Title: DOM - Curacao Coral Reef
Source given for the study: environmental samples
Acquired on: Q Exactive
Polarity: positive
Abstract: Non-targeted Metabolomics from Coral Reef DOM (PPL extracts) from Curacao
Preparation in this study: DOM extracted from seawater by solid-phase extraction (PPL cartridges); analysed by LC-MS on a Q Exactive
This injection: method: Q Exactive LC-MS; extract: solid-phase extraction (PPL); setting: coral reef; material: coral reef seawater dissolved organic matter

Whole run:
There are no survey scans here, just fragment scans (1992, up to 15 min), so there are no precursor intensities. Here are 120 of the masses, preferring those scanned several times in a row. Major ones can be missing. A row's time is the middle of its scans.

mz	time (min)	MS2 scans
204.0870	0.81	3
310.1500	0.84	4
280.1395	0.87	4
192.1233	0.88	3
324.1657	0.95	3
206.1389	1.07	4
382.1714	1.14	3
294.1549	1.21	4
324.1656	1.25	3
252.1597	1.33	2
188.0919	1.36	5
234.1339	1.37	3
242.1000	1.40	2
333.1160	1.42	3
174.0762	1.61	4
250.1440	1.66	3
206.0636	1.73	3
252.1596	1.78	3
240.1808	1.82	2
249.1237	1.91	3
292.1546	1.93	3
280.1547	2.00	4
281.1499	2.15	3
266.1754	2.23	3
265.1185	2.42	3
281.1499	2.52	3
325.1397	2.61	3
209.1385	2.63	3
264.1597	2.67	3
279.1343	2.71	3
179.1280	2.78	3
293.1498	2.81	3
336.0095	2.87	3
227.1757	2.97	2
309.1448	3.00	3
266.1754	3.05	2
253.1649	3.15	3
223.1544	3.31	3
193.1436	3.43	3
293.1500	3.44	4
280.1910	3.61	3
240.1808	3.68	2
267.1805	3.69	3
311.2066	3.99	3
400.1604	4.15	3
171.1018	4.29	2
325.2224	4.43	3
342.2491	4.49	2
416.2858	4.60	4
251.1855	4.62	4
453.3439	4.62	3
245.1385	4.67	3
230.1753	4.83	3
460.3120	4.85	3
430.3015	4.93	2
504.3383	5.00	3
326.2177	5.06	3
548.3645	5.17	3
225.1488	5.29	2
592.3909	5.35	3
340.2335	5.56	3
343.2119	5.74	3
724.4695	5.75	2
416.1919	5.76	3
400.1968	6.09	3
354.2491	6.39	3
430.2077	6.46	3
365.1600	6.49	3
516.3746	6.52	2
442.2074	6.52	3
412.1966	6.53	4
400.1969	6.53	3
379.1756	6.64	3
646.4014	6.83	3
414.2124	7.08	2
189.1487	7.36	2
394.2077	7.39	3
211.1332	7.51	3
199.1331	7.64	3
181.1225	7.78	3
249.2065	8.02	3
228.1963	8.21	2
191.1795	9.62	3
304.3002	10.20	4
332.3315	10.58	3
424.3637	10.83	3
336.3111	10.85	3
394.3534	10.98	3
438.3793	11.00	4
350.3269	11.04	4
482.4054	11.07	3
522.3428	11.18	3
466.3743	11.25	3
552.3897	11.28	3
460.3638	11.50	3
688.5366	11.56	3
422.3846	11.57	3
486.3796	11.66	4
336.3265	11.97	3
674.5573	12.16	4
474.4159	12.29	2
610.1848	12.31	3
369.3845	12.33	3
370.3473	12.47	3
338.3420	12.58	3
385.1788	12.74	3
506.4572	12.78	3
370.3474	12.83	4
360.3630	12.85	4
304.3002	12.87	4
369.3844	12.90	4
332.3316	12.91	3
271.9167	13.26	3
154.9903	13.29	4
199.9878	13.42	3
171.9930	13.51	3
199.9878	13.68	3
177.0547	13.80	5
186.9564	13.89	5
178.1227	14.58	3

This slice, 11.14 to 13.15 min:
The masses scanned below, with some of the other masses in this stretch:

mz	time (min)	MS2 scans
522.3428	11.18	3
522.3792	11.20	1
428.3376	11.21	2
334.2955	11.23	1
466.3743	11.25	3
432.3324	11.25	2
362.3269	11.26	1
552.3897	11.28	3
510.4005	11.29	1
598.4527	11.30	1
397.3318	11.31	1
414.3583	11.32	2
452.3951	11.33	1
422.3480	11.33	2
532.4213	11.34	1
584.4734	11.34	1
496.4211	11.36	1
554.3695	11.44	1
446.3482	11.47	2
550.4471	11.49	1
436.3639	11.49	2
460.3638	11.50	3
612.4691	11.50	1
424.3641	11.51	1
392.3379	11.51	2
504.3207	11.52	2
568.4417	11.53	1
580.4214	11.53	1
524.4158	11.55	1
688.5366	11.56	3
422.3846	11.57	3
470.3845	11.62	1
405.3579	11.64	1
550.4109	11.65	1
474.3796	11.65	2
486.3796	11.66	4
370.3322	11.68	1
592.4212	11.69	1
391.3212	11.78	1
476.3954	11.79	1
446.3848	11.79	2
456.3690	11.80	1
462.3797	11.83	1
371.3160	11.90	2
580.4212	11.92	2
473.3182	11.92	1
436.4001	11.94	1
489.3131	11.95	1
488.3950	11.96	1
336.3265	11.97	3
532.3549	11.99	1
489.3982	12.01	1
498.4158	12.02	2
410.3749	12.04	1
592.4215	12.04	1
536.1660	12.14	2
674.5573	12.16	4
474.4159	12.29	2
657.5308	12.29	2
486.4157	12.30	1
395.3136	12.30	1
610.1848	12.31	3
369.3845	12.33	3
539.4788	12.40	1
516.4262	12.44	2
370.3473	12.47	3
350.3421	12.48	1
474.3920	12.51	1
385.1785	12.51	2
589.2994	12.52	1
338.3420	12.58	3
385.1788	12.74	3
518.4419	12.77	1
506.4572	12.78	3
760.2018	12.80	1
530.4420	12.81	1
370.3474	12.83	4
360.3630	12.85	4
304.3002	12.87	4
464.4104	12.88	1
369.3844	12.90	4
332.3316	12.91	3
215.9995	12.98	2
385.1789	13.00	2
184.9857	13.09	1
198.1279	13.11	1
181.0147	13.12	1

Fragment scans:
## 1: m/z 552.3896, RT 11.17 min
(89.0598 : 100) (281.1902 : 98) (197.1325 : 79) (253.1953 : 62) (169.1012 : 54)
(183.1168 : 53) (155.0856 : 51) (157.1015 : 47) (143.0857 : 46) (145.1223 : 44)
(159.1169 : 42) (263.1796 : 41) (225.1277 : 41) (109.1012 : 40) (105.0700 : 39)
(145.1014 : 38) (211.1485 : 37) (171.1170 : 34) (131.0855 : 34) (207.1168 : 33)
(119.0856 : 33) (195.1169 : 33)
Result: Fragments: 281.1902 C20H25O+, 253.1953 C19H25+, 197.1325 C15H17+. Likely formula C31H50O7 ([M+NH4]+, ion C31H54NO7+).

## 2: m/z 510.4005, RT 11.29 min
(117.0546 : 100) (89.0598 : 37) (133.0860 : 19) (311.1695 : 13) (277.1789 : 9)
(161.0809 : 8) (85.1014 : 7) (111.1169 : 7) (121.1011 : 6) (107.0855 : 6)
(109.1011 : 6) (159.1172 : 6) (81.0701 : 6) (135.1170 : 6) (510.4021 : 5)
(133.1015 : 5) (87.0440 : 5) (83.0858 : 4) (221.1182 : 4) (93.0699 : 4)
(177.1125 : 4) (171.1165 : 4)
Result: Likely formula C26H52O8 ([M+NH4]+, ion C26H56NO8+). Class: Carboxylic acids and derivatives.
Candidates for C26H52O8 [M+NH4]+, with the chance of each: CCCCCCCCCCCCCOCCOCCOCCOCCOCCOCC(=O)OC, p=52%; not listed, p=48%

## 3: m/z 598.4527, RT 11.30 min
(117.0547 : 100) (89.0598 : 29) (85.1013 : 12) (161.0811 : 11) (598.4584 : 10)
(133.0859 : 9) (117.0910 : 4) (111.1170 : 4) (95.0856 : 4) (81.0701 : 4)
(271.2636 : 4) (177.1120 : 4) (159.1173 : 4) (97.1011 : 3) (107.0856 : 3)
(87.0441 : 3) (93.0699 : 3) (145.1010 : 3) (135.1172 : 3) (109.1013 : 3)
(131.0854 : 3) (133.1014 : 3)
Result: Assigned ions: 161.0811 C7H13O4+, 133.0859 C6H13O3+, 117.0910 C6H13O2+, 117.0547 C5H9O3+, 89.0598 C4H9O2+, 85.1013 C6H13+. [M+NH4]+ of C30H60O10; a weak lead is CCCCCCCCCCCCCOCCOCCOCCOCCOCCOCCOCCOCC(=O)OC or something close to it. Class: Carboxylic acids and derivatives.

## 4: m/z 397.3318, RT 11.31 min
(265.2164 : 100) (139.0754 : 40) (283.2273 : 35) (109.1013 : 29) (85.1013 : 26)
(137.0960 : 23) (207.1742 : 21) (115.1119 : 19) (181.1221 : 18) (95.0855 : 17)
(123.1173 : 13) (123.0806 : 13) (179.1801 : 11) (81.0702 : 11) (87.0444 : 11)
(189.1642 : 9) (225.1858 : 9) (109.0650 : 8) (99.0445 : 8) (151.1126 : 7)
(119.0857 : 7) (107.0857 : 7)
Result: Best ion formula, uncertain: C24H45O4+.

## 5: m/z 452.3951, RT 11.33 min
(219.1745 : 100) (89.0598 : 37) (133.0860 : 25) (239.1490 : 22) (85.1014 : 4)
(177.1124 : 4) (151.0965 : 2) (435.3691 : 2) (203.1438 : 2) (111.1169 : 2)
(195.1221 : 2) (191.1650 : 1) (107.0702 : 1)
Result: Assigned ions: 239.1490 C10H23O6+, 219.1745 C15H23O+, 85.1014 C6H13+. Likely formula C24H50O6 ([M+NH4]+, ion C24H54NO6+). Class: Organooxygen compounds.
Candidates for C24H50O6 [M+NH4]+, with the chance of each: CCCCCCCCCCCCCCOCCOCCOCCOCCOCCO, p=29%; not listed, p=71%

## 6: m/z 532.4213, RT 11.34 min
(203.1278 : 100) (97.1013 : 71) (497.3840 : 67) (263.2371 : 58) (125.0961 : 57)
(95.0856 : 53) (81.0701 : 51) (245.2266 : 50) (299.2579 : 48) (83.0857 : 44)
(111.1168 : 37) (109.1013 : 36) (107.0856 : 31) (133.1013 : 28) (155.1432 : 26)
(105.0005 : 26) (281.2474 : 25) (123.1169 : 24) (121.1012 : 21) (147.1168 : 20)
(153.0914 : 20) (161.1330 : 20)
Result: Fragment formulas: 497.3840 C29H53O6+, 263.2371 C18H31O+, 203.1278 C10H19O4+, 97.1013 C7H13+. Likely formula C29H54O7 ([M+NH4]+, ion C29H58NO7+). Class: Fatty Acyls.

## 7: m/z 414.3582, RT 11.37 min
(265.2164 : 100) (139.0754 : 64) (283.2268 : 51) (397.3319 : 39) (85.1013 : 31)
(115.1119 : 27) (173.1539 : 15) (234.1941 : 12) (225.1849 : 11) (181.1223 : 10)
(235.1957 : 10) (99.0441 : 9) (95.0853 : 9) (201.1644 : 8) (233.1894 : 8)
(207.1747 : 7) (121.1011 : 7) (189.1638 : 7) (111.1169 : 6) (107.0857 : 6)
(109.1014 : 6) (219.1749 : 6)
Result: Likely formula C24H44O4 ([M+NH4]+, ion C24H48NO4+).

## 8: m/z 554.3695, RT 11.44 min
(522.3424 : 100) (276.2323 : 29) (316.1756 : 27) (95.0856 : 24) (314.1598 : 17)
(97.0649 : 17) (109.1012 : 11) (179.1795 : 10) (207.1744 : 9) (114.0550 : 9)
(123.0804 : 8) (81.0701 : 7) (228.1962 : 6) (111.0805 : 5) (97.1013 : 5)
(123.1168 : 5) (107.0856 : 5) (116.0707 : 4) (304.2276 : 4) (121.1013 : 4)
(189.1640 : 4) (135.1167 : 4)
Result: Likely formula C30H51NO8 ([M+H]+, ion C30H52NO8+). Class: Peptidomimetics.

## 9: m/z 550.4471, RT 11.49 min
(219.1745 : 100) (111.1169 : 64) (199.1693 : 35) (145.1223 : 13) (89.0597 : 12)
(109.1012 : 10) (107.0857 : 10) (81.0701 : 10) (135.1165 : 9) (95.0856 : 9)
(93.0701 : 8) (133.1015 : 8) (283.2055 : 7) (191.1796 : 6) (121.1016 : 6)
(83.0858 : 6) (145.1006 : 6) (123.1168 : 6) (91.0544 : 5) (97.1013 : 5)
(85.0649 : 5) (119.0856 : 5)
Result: Best ion formula, uncertain: C33H60NO5+.

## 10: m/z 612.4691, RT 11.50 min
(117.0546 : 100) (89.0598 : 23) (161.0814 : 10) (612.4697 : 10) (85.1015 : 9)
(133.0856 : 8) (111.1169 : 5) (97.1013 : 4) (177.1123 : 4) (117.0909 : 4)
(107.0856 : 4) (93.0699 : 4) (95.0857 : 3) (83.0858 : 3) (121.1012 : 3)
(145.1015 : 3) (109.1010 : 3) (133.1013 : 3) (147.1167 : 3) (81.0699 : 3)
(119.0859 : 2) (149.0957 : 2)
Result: Likely formula C31H62O10 ([M+NH4]+, ion C31H66NO10+). Class: Carboxylic acids and derivatives.
Candidates for C31H62O10 [M+NH4]+, with the chance of each: CCCCCCCCCCCCCCOCCOCCOCCOCCOCCOCCOCCOCC(=O)OC (in silico), p=20%; not listed, p=80%

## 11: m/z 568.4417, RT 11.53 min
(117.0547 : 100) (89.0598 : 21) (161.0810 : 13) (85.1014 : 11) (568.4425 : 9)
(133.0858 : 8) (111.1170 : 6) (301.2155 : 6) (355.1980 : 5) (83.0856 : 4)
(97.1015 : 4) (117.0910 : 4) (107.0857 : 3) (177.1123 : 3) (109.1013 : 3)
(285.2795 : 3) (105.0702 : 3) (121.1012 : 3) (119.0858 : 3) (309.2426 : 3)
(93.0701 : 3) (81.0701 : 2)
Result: Likely formula C29H58O9 ([M+NH4]+, ion C29H62NO9+). Class: Carboxylic acids and derivatives.
Candidates for C29H58O9 [M+NH4]+, with the chance of each: CCCCCCCCCCCCCCOCCOCCOCCOCCOCCOCCOCC(=O)OC (in silico), p=21%; not listed, p=79%

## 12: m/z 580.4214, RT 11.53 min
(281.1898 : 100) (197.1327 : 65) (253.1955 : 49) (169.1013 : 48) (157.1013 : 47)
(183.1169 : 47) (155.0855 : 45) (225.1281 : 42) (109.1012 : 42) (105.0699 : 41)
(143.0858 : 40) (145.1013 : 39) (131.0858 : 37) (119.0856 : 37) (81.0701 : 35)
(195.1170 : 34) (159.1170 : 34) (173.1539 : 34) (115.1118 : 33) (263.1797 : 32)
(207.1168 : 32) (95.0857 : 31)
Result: Likely formula C33H54O7 ([M+NH4]+, ion C33H58NO7+).

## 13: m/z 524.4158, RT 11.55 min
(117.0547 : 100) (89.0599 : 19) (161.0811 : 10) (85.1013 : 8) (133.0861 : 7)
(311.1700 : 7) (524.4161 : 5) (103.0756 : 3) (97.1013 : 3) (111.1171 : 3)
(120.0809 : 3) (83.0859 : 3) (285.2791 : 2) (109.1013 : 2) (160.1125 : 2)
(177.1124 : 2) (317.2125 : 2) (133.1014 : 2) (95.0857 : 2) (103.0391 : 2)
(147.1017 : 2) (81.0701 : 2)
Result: Likely formula C27H54O8 ([M+NH4]+, ion C27H58NO8+). Class: Carboxylic acids and derivatives.
Candidates for C27H54O8 [M+NH4]+, with the chance of each: CCCCCCCCCCCCCCOCCOCCOCCOCCOCCOCC(=O)OC (in silico), p=21%; not listed, p=79%

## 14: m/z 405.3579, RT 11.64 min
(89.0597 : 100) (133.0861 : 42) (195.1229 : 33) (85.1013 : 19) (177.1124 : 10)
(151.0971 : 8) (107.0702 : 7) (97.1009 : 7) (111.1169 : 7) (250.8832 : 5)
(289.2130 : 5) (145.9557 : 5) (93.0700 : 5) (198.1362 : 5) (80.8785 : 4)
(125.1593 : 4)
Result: The ion is C23H49O5+. Class: Organooxygen compounds.

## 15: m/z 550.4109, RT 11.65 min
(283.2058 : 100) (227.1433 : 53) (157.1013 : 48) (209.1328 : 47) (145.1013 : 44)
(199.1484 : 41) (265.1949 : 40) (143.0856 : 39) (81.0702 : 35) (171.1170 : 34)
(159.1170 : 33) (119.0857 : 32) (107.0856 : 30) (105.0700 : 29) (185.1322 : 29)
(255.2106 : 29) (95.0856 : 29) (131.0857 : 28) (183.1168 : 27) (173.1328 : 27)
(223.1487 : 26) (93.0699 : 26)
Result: Likely formula C32H52O6 ([M+NH4]+, ion C32H56NO6+).

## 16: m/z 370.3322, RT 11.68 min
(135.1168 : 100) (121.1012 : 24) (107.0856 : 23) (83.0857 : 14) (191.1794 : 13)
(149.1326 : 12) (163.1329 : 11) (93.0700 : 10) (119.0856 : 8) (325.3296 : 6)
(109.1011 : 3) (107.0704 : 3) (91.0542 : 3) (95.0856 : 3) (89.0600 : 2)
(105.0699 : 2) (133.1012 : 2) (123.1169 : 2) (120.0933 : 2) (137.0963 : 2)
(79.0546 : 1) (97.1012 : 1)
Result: Fragment formulas: 135.1168 C10H15+, 121.1012 C9H13+. Best ion formula, uncertain: C22H44NO3+.

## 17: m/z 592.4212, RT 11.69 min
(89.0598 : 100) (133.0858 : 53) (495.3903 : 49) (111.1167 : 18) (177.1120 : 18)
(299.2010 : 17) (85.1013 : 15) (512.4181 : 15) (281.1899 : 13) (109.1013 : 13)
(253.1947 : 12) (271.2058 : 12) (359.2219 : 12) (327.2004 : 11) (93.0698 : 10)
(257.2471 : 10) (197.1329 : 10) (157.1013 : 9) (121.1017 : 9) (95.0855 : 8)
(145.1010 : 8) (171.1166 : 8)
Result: Best ion formula, uncertain: C34H58NO7+.

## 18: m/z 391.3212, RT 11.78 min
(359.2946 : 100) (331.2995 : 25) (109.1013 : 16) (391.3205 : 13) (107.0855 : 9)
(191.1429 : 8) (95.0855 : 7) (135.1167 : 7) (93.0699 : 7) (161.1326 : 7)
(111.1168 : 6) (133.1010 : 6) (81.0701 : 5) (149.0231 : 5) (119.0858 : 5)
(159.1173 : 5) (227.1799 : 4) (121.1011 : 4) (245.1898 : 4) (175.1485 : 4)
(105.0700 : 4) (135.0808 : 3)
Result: The ion is C25H43O3+.

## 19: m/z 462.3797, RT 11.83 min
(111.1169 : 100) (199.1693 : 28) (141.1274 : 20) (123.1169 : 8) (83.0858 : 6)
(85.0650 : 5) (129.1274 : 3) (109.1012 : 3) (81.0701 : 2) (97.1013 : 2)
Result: Best ion formula, uncertain: C25H52NO6+.

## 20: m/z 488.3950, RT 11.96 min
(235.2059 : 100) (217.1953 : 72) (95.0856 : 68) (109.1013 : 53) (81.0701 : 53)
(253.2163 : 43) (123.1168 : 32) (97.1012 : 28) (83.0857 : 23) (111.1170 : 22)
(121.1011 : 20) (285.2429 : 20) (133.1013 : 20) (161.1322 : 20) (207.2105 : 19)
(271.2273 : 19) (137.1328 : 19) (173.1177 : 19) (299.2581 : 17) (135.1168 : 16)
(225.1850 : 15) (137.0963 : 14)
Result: The ion is C27H54NO6+.

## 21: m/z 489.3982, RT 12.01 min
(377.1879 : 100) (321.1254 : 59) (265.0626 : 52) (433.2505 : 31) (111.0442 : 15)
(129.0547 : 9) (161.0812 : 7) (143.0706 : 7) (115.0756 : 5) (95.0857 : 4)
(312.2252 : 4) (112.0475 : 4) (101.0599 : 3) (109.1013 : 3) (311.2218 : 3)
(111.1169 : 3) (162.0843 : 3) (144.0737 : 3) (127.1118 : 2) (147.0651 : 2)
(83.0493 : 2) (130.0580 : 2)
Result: Best ion formula, uncertain: C27H54NO6+. The selected precursor is its M+1 isotope peak.

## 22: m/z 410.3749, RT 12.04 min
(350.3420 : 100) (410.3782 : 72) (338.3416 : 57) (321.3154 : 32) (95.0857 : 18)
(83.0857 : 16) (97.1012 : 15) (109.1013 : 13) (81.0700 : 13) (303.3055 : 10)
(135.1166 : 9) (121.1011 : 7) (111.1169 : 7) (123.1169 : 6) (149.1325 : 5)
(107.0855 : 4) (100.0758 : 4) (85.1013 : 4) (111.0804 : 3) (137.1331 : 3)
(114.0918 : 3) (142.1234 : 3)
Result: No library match. Tentative formulas, best first: C24H48N3O2+ 0.35. Small ions: 109.1013 C8H13+, 97.1012 C7H13+, 95.0857 C7H11+, 83.0857 C6H11+, 81.0700 C6H9+.

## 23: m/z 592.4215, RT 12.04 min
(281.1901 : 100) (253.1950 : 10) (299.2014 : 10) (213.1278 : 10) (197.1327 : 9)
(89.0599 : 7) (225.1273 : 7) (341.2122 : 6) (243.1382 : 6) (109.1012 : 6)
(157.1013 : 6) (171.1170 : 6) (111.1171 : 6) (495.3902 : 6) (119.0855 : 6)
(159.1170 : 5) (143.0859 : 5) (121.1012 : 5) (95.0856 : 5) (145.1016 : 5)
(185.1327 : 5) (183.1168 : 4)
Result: The ion is C34H58NO7+. Class: Prenol lipids.

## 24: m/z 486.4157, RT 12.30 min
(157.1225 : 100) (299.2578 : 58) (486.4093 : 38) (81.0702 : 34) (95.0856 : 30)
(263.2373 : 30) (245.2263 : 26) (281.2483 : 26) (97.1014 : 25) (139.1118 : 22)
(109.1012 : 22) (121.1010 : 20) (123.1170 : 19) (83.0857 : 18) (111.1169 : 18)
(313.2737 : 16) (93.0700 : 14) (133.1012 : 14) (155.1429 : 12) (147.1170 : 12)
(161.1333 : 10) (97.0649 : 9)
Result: Best ion formula, uncertain: C28H56NO5+.

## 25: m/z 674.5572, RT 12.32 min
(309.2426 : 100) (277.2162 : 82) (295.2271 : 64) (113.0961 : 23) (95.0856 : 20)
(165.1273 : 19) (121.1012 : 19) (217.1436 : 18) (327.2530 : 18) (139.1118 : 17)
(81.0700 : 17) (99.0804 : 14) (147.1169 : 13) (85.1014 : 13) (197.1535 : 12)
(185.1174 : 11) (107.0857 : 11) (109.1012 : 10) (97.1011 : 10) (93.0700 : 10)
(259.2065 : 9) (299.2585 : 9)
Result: The ion is C38H76NO8+.

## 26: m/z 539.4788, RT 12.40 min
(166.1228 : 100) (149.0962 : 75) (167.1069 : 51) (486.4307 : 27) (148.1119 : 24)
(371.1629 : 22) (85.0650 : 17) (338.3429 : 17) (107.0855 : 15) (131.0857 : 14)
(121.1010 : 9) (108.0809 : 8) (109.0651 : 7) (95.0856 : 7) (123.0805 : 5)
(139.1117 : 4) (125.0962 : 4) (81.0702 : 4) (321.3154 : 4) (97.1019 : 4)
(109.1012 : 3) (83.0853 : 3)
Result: Fragments: 486.4307 C32H56NO2+, 167.1069 C10H15O2+, 166.1228 C10H16NO+, 149.0962 C10H13O+. Likely formula C32H59NO4 ([M+NH4]+, ion C32H63N2O4+).

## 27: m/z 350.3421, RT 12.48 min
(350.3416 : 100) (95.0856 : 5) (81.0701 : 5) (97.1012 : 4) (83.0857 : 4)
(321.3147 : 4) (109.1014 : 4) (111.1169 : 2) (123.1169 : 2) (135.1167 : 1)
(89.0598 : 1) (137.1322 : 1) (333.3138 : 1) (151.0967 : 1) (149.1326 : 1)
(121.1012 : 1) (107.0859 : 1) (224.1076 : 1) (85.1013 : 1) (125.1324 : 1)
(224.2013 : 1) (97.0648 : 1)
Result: The ion is C23H44NO+.

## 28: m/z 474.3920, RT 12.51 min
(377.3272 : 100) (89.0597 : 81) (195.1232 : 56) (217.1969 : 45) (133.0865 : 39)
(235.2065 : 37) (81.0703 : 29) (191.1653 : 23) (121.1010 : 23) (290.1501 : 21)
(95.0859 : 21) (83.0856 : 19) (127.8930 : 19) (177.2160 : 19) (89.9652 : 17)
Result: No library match. No confident formula. Small ions: 133.0865 C6H13O3+, 121.1010 C9H13+, 95.0859 C7H11+, 89.0597 C4H9O2+, 81.0703 C6H9+. Often a marker: 133.0865 (polyethylene glycol unit), 89.0597 (polyethylene glycol unit); isomers are possible.

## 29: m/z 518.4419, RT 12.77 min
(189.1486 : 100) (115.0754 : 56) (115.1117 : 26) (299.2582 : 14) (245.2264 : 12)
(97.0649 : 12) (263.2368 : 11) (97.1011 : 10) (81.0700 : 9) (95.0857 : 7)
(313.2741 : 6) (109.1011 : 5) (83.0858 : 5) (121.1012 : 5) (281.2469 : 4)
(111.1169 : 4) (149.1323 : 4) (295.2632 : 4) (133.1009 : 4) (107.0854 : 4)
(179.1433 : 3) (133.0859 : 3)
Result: Fragment formulas: 299.2582 C18H35O3+, 189.1486 C10H21O3+, 115.1117 C7H15O+, 115.0754 C6H11O2+. Likely formula C29H56O6 ([M+NH4]+, ion C29H60NO6+). Class: Fatty Acyls.

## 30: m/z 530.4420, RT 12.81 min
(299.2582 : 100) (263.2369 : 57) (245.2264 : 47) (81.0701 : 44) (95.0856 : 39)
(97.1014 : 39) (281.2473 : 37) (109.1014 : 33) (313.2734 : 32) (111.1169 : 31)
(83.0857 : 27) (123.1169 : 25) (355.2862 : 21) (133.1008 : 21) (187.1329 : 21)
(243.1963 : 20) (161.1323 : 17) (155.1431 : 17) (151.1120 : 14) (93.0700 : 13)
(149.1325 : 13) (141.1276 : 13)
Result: Likely formula C30H56O6 ([M+NH4]+, ion C30H60NO6+).

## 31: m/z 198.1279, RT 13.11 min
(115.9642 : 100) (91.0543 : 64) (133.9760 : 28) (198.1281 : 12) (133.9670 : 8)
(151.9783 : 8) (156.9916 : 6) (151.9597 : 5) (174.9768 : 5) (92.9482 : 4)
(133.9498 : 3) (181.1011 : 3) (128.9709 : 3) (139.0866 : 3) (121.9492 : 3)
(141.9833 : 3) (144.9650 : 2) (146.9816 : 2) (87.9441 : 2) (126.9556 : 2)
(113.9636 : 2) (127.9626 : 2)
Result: The ion is C14H16N+. Much of the strong signal is not assigned to this ion.

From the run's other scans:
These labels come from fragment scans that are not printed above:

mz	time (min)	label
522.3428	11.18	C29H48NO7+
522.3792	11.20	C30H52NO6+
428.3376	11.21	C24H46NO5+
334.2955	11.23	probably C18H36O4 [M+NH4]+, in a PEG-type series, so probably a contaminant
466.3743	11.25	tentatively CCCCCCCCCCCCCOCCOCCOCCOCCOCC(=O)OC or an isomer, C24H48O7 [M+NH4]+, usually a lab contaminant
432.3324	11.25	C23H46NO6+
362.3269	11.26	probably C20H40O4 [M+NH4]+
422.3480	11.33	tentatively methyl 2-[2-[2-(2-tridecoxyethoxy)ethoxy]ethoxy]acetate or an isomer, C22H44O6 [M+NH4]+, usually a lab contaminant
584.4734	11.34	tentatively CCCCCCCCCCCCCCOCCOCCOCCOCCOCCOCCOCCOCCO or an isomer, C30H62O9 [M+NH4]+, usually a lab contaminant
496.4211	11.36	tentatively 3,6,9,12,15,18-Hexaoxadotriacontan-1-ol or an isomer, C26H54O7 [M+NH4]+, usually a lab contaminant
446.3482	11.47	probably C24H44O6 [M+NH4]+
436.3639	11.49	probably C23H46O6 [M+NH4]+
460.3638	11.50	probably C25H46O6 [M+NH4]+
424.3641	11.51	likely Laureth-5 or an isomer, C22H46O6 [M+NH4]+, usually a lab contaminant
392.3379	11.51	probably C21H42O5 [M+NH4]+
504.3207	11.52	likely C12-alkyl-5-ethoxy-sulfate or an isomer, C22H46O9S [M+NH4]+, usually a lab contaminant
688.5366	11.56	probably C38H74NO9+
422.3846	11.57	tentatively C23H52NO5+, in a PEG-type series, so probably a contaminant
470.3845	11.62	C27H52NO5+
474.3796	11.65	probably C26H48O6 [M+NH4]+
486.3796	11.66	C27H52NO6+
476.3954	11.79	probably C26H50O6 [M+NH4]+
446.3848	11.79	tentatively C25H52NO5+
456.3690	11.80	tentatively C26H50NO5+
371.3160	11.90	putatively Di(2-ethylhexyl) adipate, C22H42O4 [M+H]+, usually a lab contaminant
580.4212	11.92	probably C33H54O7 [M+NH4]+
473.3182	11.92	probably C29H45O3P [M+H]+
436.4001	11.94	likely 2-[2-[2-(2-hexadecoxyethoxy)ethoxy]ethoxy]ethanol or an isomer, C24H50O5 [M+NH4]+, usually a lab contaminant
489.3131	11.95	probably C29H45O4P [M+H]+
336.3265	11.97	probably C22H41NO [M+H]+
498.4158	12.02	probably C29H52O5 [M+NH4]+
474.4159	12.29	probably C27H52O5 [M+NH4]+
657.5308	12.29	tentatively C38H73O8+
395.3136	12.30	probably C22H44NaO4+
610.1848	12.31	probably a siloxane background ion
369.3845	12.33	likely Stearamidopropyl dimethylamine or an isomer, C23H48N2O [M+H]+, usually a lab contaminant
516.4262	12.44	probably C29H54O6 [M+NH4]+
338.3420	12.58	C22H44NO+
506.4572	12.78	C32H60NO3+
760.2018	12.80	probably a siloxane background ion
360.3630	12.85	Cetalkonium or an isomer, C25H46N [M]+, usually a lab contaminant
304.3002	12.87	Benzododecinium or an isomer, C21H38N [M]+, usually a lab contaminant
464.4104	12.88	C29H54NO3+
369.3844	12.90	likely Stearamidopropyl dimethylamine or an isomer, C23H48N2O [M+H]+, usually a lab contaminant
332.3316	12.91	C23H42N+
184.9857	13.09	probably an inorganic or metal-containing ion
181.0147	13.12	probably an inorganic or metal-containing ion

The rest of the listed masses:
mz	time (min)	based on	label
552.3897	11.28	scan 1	probably C31H50O7 [M+NH4]+
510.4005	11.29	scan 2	probably C26H52O8 [M+NH4]+, in a PEG-type series, so probably a contaminant
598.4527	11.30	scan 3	tentatively CCCCCCCCCCCCCOCCOCCOCCOCCOCCOCCOCCOCC(=O)OC or an isomer, C30H60O10 [M+NH4]+, usually a lab contaminant
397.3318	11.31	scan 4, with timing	probably [M+H]+ of the molecule that gives 414.3583 (C24H44O4)
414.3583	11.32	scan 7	probably C24H44O4 [M+NH4]+
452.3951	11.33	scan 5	probably C24H50O6 [M+NH4]+, in a PEG-type series, so probably a contaminant
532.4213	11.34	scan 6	probably C29H54O7 [M+NH4]+
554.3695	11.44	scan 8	probably C30H51NO8 [M+H]+
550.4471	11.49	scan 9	tentatively C33H60NO5+
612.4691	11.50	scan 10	probably C31H62O10 [M+NH4]+
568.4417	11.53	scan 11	probably C29H58O9 [M+NH4]+
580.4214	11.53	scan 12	probably C33H54O7 [M+NH4]+
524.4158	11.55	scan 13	probably C27H54O8 [M+NH4]+
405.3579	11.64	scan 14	C23H49O5+
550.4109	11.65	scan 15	probably C32H52O6 [M+NH4]+
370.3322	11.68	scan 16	tentatively C22H44NO3+
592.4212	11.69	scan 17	tentatively C34H58NO7+
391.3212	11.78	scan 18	C25H43O3+
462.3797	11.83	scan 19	tentatively C25H52NO6+
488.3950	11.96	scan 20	C27H54NO6+
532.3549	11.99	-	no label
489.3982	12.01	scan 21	perhaps an isotope peak of C27H54NO6+
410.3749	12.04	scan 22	no label
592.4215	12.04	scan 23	C34H58NO7+
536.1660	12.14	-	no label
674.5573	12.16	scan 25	C38H76NO8+
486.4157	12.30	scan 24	tentatively C28H56NO5+
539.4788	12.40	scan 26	probably C32H59NO4 [M+NH4]+
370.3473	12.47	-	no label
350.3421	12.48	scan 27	C23H44NO+
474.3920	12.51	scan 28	no label
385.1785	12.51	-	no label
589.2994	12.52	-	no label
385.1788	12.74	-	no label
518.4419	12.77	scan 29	probably C29H56O6 [M+NH4]+
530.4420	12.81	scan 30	probably C30H56O6 [M+NH4]+
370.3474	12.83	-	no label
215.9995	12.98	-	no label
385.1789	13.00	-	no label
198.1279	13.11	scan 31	probably C14H16N+ (the spectrum may be mixed)

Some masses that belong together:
- At 11.32 min, 2 masses probably come from one molecule, C24H44O4: 414.3583 [M+NH4]+ and 397.3318 [M+H]+.